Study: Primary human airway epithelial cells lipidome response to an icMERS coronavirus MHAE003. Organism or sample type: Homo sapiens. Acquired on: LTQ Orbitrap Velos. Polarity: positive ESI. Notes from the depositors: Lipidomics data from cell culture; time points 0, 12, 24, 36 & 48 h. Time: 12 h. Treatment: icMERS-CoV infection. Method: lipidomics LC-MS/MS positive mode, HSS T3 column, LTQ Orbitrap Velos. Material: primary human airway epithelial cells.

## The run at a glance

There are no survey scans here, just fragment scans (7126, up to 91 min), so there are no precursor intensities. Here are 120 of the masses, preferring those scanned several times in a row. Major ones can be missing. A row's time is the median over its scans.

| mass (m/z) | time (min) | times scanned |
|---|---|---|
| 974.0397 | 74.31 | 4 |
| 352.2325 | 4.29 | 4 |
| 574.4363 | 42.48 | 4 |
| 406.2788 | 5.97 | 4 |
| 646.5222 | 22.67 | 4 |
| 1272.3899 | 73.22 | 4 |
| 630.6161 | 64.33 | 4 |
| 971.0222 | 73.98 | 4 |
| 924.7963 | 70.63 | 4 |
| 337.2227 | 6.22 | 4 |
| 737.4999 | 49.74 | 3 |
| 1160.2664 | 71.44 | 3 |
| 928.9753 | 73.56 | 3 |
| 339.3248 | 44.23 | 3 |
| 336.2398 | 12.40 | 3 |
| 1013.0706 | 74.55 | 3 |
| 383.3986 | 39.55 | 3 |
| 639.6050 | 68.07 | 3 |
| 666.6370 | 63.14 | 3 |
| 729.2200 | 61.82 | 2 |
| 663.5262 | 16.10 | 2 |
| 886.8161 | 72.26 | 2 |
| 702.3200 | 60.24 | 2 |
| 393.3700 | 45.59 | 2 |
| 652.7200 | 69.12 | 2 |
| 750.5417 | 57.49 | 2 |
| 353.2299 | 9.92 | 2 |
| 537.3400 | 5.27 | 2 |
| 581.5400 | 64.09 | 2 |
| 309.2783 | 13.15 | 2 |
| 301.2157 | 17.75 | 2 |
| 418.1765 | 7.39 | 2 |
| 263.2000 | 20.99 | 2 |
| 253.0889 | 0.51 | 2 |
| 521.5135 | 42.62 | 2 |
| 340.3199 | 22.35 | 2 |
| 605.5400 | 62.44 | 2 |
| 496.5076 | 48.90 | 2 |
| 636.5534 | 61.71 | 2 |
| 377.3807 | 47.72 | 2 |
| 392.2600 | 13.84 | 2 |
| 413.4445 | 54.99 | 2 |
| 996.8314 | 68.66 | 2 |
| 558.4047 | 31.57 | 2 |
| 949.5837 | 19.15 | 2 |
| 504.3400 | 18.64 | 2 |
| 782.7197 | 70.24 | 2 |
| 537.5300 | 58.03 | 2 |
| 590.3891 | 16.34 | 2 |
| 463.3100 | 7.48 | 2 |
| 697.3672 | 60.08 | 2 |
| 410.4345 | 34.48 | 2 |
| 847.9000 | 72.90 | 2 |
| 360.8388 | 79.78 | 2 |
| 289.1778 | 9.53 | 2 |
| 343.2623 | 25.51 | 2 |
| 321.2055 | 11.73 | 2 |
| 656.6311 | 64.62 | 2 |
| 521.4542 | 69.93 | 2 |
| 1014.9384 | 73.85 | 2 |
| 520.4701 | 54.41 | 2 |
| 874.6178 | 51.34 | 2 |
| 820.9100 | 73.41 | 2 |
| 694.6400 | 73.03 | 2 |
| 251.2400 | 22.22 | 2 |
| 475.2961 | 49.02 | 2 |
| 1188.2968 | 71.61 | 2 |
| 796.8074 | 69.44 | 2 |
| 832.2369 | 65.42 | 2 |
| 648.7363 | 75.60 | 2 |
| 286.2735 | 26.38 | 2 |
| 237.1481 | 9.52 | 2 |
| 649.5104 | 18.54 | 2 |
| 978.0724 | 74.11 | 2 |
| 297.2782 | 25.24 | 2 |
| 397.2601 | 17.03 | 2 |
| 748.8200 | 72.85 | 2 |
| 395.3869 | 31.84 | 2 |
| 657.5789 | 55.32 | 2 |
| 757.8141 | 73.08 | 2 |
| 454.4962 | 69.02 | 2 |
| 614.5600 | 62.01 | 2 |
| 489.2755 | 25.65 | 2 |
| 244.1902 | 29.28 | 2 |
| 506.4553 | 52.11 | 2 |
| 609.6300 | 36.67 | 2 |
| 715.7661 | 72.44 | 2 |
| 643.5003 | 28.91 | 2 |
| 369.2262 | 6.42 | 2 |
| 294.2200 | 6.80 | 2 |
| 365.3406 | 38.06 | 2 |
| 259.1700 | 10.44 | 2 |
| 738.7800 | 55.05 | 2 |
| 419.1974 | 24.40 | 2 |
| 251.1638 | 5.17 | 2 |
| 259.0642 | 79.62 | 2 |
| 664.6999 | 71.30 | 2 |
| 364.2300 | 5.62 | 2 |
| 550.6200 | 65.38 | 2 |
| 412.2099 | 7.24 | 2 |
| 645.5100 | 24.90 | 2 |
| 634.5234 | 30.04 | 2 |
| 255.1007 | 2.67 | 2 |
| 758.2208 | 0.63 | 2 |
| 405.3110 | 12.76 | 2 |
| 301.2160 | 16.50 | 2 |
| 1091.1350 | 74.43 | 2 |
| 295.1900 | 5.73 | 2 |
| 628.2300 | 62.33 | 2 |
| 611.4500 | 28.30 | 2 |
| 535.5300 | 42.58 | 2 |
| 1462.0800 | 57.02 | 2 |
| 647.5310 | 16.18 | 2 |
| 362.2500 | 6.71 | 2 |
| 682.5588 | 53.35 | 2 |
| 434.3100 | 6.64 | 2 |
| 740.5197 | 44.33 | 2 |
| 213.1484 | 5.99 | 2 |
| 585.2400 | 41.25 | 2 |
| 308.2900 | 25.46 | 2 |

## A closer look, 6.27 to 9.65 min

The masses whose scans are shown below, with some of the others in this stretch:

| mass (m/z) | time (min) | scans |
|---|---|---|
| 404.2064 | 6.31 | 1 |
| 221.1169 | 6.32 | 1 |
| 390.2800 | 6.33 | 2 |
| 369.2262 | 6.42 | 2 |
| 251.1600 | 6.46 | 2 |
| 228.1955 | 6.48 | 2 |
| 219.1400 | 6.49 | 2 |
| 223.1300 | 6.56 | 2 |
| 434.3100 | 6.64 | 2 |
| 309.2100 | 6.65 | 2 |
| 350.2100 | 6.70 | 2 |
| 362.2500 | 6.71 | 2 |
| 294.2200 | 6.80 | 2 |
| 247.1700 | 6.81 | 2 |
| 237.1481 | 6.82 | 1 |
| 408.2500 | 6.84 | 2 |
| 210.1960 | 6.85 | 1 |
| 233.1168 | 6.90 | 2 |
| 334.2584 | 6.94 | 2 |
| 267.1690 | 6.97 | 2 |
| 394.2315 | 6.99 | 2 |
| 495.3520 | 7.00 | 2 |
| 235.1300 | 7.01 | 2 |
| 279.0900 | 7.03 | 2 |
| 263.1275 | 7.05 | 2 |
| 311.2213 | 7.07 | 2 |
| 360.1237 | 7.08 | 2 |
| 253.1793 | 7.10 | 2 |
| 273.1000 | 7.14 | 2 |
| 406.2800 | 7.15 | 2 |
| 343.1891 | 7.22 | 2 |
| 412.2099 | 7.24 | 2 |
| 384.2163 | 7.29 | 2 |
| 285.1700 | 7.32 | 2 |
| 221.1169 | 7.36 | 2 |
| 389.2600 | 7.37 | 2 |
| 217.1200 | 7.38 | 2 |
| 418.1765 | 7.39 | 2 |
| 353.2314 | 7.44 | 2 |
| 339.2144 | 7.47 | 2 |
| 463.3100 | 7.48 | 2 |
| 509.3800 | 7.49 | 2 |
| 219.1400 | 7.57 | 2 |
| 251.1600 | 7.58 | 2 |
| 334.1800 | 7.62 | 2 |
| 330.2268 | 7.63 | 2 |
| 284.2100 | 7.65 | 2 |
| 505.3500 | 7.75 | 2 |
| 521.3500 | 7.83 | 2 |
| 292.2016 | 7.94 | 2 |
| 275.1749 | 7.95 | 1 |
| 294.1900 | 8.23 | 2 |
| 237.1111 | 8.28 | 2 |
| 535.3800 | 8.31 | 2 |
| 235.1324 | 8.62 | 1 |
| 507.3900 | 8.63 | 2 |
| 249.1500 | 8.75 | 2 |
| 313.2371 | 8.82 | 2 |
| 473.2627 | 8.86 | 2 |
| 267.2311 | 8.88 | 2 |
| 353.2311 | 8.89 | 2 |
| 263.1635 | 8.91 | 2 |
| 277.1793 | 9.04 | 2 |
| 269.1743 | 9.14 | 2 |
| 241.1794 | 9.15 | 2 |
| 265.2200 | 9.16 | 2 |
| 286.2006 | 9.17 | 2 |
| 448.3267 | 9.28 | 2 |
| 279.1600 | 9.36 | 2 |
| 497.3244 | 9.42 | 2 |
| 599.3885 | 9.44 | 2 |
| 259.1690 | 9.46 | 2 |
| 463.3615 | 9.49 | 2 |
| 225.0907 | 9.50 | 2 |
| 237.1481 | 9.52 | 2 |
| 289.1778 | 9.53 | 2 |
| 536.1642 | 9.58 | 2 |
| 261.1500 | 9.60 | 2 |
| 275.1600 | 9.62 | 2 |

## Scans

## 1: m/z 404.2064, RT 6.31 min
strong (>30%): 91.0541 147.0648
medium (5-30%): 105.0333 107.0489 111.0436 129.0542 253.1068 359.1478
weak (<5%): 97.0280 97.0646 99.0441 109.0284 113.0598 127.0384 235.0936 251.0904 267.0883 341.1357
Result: Ion formula C22H30NO6+; adduct and structure open. (p = 0.94).
Assigned peaks:
91.0541: C7H7+
99.0441: C5H7O2+
105.0333: C7H5O+
107.0489: C7H7O+
111.0436: C6H7O2+
129.0542: C6H9O3+
147.0648: C6H11O4+
253.1068: C13H17O5+
359.1478: C20H23O6+

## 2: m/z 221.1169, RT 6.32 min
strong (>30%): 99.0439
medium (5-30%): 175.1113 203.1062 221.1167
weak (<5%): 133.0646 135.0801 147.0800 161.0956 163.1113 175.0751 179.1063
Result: Ion formula C13H17O3+; adduct and structure open. (p = 1.00).
Assigned peaks:
99.0439: C5H7O2+
175.1113: C12H15O+
203.1062: C13H15O2+
221.1167: C13H17O3+ precursor

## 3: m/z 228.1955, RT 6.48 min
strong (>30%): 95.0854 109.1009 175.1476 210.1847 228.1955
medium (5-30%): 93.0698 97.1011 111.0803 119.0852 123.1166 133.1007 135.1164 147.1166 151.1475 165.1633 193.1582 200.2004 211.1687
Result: Ion formula C13H26NO2+; adduct and structure open. (p = 1.00). Class: Fatty Acyls.
Assigned peaks:
93.0698: C7H9+
95.0854: C7H11+
97.1011: C7H13+
109.1009: C8H13+
111.0803: C7H11O+
119.0852: C9H11+
123.1166: C9H15+
133.1007: C10H13+
135.1164: C10H15+
147.1166: C11H15+
151.1475: C11H19+
165.1633: C12H21+
175.1476: C13H19+
193.1582: C13H21O+
200.2004: C12H26NO+
210.1847: C13H24NO+
211.1687: C13H23O2+
228.1955: C13H26NO2+ precursor

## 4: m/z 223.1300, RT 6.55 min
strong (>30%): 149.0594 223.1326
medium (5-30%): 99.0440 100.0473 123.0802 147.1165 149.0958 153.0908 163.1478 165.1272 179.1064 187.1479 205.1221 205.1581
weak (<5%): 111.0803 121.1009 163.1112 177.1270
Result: Ion C13H19O3+, likely [M+H]+ of C13H18O3; structure open. (p = 0.95).
Assigned peaks:
99.0440: C5H7O2+
111.0803: C7H11O+
121.1009: C9H13+
123.0802: C8H11O+
147.1165: C11H15+
149.0594: C9H9O2+
149.0958: C10H13O+
153.0908: C9H13O2+
163.1112: C11H15O+
165.1272: C11H17O+
177.1270: C12H17O+
179.1064: C11H15O2+
205.1221: C13H17O2+
223.1326: C13H19O3+ precursor

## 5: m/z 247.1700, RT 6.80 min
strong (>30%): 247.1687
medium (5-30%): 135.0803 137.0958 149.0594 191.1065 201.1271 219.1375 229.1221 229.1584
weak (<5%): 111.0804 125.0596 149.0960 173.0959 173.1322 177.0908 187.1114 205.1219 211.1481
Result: Ion formula C16H23O2+; adduct and structure open. (p = 0.92).
Assigned peaks:
111.0804: C7H11O+
125.0596: C7H9O2+
135.0803: C9H11O+
137.0958: C9H13O+
149.0594: C9H9O2+
149.0960: C10H13O+
173.0959: C12H13O+
173.1322: C13H17+
177.0908: C11H13O2+
187.1114: C13H15O+
191.1065: C12H15O2+
201.1271: C14H17O+
205.1219: C13H17O2+
211.1481: C16H19+
219.1375: C14H19O2+
229.1584: C16H21O+
247.1687: C16H23O2+ precursor

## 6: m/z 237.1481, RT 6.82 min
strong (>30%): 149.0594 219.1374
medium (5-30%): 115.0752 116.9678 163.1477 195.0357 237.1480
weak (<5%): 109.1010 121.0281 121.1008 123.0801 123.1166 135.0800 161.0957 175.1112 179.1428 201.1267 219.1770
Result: Ion formula C14H21O3+; adduct and structure open. (p = 1.00). Class: Organooxygen compounds.
Assigned peaks:
115.0752: C6H11O2+
149.0594: C9H9O2+
163.1477: C12H19+
219.1374: C14H19O2+
237.1480: C14H21O3+ precursor

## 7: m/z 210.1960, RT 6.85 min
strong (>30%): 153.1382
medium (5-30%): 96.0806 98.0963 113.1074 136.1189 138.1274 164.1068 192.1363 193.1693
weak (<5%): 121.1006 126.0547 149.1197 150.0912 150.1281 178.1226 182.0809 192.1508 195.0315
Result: Ion C12H24N3+, likely [M+H]+ of C12H23N3; structure open. (p = 0.83).
Assigned peaks:
96.0806: C6H10N+
98.0963: C6H12N+
113.1074: C6H13N2+
138.1274: C9H16N+
153.1382: C9H17N2+
193.1693: C12H21N2+

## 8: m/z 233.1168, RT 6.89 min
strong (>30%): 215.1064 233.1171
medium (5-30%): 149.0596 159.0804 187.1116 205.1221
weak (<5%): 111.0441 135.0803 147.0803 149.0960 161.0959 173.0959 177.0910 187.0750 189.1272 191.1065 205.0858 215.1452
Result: Ion formula C14H17O3+; adduct and structure open. (p = 0.99).
Assigned peaks:
111.0441: C6H7O2+
135.0803: C9H11O+
149.0596: C9H9O2+
159.0804: C11H11O+
161.0959: C11H13O+
173.0959: C12H13O+
187.0750: C12H11O2+
187.1116: C13H15O+
191.1065: C12H15O2+
205.0858: C12H13O3+
205.1221: C13H17O2+
215.1064: C14H15O2+
233.1171: C14H17O3+ precursor

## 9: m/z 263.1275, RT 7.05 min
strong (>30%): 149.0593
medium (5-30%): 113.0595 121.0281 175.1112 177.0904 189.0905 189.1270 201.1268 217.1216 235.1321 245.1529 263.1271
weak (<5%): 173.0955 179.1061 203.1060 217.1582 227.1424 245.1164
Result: Ion formula C15H19O4+; adduct and structure open. (p = 1.00).
Assigned peaks:
113.0595: C6H9O2+
121.0281: C7H5O2+
149.0593: C9H9O2+
175.1112: C12H15O+
177.0904: C11H13O2+
189.0905: C12H13O2+
189.1270: C13H17O+
201.1268: C14H17O+
217.1216: C14H17O2+
235.1321: C14H19O3+
245.1164: C15H17O3+
263.1271: C15H19O4+ precursor

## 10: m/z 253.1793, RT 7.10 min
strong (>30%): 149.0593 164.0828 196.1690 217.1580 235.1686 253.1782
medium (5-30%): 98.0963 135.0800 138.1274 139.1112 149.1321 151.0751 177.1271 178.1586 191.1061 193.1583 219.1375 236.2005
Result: Ion C15H25O3+, likely [M+H]+ of C15H24O3; structure open. (p = 0.95).
Assigned peaks:
135.0800: C9H11O+
139.1112: C9H15O+
149.1321: C11H17+
151.0751: C9H11O2+
164.0828: C10H12O2+•
177.1271: C12H17O+
191.1061: C12H15O2+
193.1583: C13H21O+
217.1580: C15H21O+
219.1375: C14H19O2+
235.1686: C15H23O2+
253.1782: C15H25O3+ precursor

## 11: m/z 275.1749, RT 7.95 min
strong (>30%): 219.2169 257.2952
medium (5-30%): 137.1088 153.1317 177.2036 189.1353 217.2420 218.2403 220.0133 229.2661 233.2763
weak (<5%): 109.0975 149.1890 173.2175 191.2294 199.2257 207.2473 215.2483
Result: Ion formula C16H23N2O2+; adduct and structure open. Another ion of the same compound would help confirm this. Some main peaks are unassigned, so the spectrum may be mixed.

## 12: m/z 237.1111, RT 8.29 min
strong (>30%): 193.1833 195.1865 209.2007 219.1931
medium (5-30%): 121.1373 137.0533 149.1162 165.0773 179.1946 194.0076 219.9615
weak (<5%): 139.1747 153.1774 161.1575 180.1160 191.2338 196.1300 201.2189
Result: Ion formula C13H17O4+; adduct and structure open. This scan alone may not settle the call. Some main peaks are unassigned, so the spectrum may be mixed.

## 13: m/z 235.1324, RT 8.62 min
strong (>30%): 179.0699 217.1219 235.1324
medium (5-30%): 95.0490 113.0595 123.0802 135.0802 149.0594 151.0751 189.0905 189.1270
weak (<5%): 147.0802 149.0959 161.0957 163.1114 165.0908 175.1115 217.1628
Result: Ion C14H19O3+, likely [M+H]+ of C14H18O3; structure open. (p = 0.98).
Ranked candidates for C14H18O3 [M+H]+:
0.06 CCOc1ccc(C2(C(=O)O)CC2(C)C)cc1
0.04 3-(4-ethoxyphenyl)-4-methylpent-2-enoic acid, CCOc1ccc(C(=CC(=O)O)C(C)C)cc1
0.90 something else
Assigned peaks:
95.0490: C6H7O+
113.0595: C6H9O2+
123.0802: C8H11O+
135.0802: C9H11O+
149.0594: C9H9O2+
151.0751: C9H11O2+
161.0957: C11H13O+
163.1114: C11H15O+
175.1115: C12H15O+
179.0699: C10H11O3+
189.0905: C12H13O2+
189.1270: C13H17O+
217.1219: C14H17O2+
235.1324: C14H19O3+ precursor

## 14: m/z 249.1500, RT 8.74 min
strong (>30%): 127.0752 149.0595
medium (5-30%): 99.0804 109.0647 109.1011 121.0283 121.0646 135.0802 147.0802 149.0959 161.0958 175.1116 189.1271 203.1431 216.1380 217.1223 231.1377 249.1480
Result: Ion C15H21O3+, likely [M+H]+ of C15H20O3; structure open. (p = 0.95).
Assigned peaks:
99.0804: C6H11O+
109.0647: C7H9O+
109.1011: C8H13+
121.0283: C7H5O2+
121.0646: C8H9O+
127.0752: C7H11O2+
135.0802: C9H11O+
147.0802: C10H11O+
149.0595: C9H9O2+
149.0959: C10H13O+
161.0958: C11H13O+
175.1116: C12H15O+
189.1271: C13H17O+
203.1431: C14H19O+
217.1223: C14H17O2+
231.1377: C15H19O2+
249.1480: C15H21O3+ precursor

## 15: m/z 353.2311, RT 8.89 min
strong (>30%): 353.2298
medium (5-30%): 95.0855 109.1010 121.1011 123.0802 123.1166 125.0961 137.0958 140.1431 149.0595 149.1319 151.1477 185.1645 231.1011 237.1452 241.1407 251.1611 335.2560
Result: Ion formula C20H33O5+; adduct and structure open. (p = 0.97).
Assigned peaks:
95.0855: C7H11+
109.1010: C8H13+
121.1011: C9H13+
123.0802: C8H11O+
123.1166: C9H15+
125.0961: C8H13O+
137.0958: C9H13O+
149.0595: C9H9O2+
149.1319: C11H17+
151.1477: C11H19+
353.2298: C20H33O5+ precursor

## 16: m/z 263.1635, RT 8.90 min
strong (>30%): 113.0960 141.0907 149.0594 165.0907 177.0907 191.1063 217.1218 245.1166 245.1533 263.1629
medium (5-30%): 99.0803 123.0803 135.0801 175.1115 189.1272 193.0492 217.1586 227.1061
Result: Ion C16H23O3+, likely [M+H]+ of C16H22O3; structure open. (p = 0.95).
Assigned peaks:
99.0803: C6H11O+
113.0960: C7H13O+
123.0803: C8H11O+
135.0801: C9H11O+
141.0907: C8H13O2+
149.0594: C9H9O2+
165.0907: C10H13O2+
175.1115: C12H15O+
177.0907: C11H13O2+
189.1272: C13H17O+
191.1063: C12H15O2+
217.1218: C14H17O2+
217.1586: C15H21O+
245.1533: C16H21O2+
263.1629: C16H23O3+ precursor

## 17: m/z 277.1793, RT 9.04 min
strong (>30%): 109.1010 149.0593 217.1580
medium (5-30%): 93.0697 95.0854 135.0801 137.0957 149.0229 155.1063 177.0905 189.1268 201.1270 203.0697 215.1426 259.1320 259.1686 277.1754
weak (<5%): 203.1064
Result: Ion formula C17H25O3+; adduct and structure open. (p = 1.00).
Assigned peaks:
93.0697: C7H9+
95.0854: C7H11+
109.1010: C8H13+
135.0801: C9H11O+
137.0957: C9H13O+
149.0229: C8H5O3+
149.0593: C9H9O2+
155.1063: C9H15O2+
177.0905: C11H13O2+
189.1268: C13H17O+
201.1270: C14H17O+
203.1064: C13H15O2+
215.1426: C15H19O+
217.1580: C15H21O+
259.1686: C17H23O2+

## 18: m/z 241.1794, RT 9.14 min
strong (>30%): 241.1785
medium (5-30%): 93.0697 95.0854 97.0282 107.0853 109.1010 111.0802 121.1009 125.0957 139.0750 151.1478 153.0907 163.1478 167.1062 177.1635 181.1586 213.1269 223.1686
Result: Ion formula C14H25O3+; adduct and structure open. (p = 1.00).
Assigned peaks:
93.0697: C7H9+
95.0854: C7H11+
97.0282: C5H5O2+
107.0853: C8H11+
109.1010: C8H13+
111.0802: C7H11O+
121.1009: C9H13+
125.0957: C8H13O+
139.0750: C8H11O2+
151.1478: C11H19+
153.0907: C9H13O2+
163.1478: C12H19+
167.1062: C10H15O2+
177.1635: C13H21+
181.1586: C12H21O+
223.1686: C14H23O2+
241.1785: C14H25O3+ precursor

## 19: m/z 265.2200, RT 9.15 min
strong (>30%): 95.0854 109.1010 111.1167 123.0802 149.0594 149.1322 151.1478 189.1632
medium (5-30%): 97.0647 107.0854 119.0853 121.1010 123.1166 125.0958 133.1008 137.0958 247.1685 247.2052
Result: No annotation.

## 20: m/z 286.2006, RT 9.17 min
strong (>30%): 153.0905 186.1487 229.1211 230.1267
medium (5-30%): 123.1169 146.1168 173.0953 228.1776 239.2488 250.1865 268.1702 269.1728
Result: Best ion formula, uncertain: C15H28NO4+. This scan alone may not settle the call.

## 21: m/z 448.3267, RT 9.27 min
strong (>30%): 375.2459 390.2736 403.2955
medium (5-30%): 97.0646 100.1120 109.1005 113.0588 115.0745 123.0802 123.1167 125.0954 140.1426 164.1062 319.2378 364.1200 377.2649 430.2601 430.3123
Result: Best ion formula, uncertain: C24H42N5O3+. Another ion of the same compound would help confirm this. (p = 0.51).
Assigned peaks:
97.0646: C6H9O+
100.1120: C6H14N+
109.1005: C8H13+
113.0588: C6H9O2+
115.0745: C6H11O2+
123.0802: C8H11O+
123.1167: C9H15+
125.0954: C8H13O+
140.1426: C9H18N+
164.1062: C10H14NO+
319.2378: C19H31N2O2+
377.2649: C21H35N3O3+•
390.2736: C22H36N3O3+

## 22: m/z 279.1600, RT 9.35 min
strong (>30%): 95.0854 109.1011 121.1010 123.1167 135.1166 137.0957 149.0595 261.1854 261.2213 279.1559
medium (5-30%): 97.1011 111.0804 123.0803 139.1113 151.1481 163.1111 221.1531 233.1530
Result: Best ion formula, uncertain: C16H23O4+. This scan alone may not settle the call. (p = 0.58).
Assigned peaks:
95.0854: C7H11+
97.1011: C7H13+
109.1011: C8H13+
111.0804: C7H11O+
121.1010: C9H13+
123.0803: C8H11O+
123.1167: C9H15+
135.1166: C10H15+
137.0957: C9H13O+
139.1113: C9H15O+
149.0595: C9H9O2+
151.1481: C11H19+
163.1111: C11H15O+
221.1531: C14H21O2+
233.1530: C15H21O2+
279.1559: C16H23O4+ precursor

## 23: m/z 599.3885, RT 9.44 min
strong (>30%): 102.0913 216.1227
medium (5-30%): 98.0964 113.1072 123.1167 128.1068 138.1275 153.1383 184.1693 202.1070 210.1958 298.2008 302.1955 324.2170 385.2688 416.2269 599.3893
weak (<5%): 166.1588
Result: Formula candidates: C31H55N2O9+, score 0.11. By mass alone: 153.1383 C9H17N2+, 138.1275 C9H16N+, 123.1167 C9H15+, 113.1072 C6H13N2+, 98.0964 C6H12N+.

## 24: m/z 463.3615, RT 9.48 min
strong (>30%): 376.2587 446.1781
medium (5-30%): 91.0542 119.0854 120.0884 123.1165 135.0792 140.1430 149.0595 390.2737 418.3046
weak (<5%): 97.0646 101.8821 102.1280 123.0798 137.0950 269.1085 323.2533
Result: Losses from the precursor: C2H7N to 418.3046. By mass alone: 140.1430 C9H18N+, 123.1165 C9H15+, 119.0854 C9H11+, 91.0542 C7H7+. Commonly read as 91.0542 (benzyl or tropylium), though other structures fit.

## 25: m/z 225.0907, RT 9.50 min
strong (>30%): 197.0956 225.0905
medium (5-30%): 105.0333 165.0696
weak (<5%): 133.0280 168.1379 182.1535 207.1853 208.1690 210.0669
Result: [M+H-H2O]+ of C15H14O3; best candidate, uncertain: methyl 2-hydroxy-2,2-diphenylacetate, COC(=O)C(O)(c1ccccc1)c1ccccc1. (p = 0.69).
Ranked candidates for C15H14O3 [M+H-H2O]+:
0.69 methyl 2-hydroxy-2,2-diphenylacetate, COC(=O)C(O)(c1ccccc1)c1ccccc1
0.31 something else
Assigned peaks:
105.0333: C7H5O+
165.0696: C13H9+
197.0956: C14H13O+
225.0905: C15H13O2+ precursor

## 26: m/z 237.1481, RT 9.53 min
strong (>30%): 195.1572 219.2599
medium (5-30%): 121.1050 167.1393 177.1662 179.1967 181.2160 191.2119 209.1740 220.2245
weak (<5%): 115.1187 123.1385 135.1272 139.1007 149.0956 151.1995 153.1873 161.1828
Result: Best ion formula, uncertain: C14H21O3+. This scan alone may not settle the call. Some main peaks are unassigned, so the spectrum may be mixed.

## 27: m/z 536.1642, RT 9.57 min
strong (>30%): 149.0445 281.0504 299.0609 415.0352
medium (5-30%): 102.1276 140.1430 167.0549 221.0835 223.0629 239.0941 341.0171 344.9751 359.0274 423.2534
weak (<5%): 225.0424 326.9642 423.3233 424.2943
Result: By mass alone: 140.1430 C9H18N+, 102.1276 C6H16N+.

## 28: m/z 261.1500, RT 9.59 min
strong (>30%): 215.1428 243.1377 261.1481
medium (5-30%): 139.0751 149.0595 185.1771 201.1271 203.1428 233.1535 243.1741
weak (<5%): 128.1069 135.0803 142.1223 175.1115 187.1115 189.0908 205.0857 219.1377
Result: Probably not a sample metabolite as such: calcium adduct ion, CaC13H23N3+. (p = 0.59)

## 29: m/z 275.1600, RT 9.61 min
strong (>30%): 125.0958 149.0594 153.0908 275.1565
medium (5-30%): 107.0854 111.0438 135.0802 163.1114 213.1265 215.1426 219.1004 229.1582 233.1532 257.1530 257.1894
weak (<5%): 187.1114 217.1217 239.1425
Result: Formula candidates: C12H23N2O5+, score 0.29. By mass alone: 107.0854 C8H11+.

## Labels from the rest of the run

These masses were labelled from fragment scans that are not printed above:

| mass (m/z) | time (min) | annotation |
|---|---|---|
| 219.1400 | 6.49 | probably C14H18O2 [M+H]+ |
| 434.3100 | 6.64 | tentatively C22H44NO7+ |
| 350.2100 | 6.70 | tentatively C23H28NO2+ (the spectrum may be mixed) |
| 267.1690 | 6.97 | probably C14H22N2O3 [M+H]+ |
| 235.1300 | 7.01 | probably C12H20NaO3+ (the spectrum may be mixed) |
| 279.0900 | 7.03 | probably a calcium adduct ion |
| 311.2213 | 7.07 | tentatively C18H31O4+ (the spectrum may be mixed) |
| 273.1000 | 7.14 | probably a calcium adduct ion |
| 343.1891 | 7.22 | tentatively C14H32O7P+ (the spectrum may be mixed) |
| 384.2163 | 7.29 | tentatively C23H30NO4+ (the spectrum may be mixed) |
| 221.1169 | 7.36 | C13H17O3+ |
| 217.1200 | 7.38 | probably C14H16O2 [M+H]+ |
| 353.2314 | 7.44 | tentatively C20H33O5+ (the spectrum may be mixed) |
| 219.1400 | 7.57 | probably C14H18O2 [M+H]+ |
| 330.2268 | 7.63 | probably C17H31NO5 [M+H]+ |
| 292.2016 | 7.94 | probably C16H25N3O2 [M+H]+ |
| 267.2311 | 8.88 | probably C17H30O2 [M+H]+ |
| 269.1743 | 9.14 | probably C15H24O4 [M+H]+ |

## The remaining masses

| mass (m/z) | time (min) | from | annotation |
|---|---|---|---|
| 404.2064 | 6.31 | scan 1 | C22H30NO6+ |
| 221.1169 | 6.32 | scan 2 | C13H17O3+ |
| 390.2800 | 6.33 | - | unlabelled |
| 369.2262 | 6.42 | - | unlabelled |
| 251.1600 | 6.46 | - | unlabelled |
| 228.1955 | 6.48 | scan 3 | C13H26NO2+ |
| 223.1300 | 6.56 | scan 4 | probably C13H18O3 [M+H]+ |
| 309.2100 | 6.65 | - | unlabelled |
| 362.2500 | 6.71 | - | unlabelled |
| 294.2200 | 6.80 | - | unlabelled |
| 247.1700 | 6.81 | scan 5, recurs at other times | C16H23O2+ (perhaps background, or a peak's tail) |
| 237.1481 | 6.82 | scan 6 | C14H21O3+ |
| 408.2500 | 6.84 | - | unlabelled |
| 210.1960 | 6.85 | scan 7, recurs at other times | probably C12H23N3 [M+H]+ (perhaps background, or a peak's tail) |
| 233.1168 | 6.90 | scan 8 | C14H17O3+ |
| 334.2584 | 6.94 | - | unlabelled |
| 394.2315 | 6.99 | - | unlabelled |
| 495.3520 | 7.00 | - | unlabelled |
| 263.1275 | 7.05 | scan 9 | C15H19O4+ |
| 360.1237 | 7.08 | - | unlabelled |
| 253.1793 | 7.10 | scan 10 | probably C15H24O3 [M+H]+ |
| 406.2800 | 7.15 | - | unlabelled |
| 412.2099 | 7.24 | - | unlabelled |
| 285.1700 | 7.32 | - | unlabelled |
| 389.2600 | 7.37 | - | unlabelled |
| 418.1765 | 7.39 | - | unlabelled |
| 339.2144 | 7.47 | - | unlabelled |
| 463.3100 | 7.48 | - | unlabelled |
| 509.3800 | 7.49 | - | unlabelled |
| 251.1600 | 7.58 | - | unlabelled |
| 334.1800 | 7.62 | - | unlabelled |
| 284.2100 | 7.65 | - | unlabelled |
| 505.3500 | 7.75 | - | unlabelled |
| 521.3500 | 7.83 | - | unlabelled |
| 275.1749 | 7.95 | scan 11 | probably C16H23N2O2+ (the spectrum may be mixed) |
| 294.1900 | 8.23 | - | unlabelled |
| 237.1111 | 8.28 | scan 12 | probably C13H17O4+ (the spectrum may be mixed) |
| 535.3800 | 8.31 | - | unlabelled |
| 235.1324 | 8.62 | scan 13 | probably C14H18O3 [M+H]+ |
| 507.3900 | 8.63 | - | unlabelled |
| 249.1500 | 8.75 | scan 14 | probably C15H20O3 [M+H]+ |
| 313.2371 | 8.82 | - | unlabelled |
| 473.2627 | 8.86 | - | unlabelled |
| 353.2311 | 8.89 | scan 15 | C20H33O5+ |
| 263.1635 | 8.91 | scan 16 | probably C16H22O3 [M+H]+ |
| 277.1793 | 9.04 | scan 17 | C17H25O3+ |
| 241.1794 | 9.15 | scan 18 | C14H25O3+ |
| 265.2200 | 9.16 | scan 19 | unlabelled |
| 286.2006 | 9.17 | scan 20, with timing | probably [M+NH4]+ of the molecule that gives 269.1743 (C15H24O4) |
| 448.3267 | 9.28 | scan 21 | tentatively C24H42N5O3+ |
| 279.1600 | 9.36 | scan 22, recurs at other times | tentatively C16H23O4+ (perhaps background, or a peak's tail) |
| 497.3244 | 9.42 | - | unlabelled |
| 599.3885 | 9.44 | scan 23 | unlabelled |
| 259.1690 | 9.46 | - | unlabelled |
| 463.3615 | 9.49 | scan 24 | unlabelled |
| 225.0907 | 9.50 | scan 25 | tentatively methyl 2-hydroxy-2,2-diphenylacetate, C15H14O3 [M+H-H2O]+ |
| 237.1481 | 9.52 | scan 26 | tentatively C14H21O3+ (the spectrum may be mixed) |
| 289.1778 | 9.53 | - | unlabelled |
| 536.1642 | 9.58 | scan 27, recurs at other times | unlabelled (perhaps background, or a peak's tail) |
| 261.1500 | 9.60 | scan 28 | probably a calcium adduct ion |
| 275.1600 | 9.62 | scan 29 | unlabelled |

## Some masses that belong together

- At 9.14 min, 2 masses probably come from one molecule, C15H24O4: 269.1743 [M+H]+ and 286.2006 [M+NH4]+.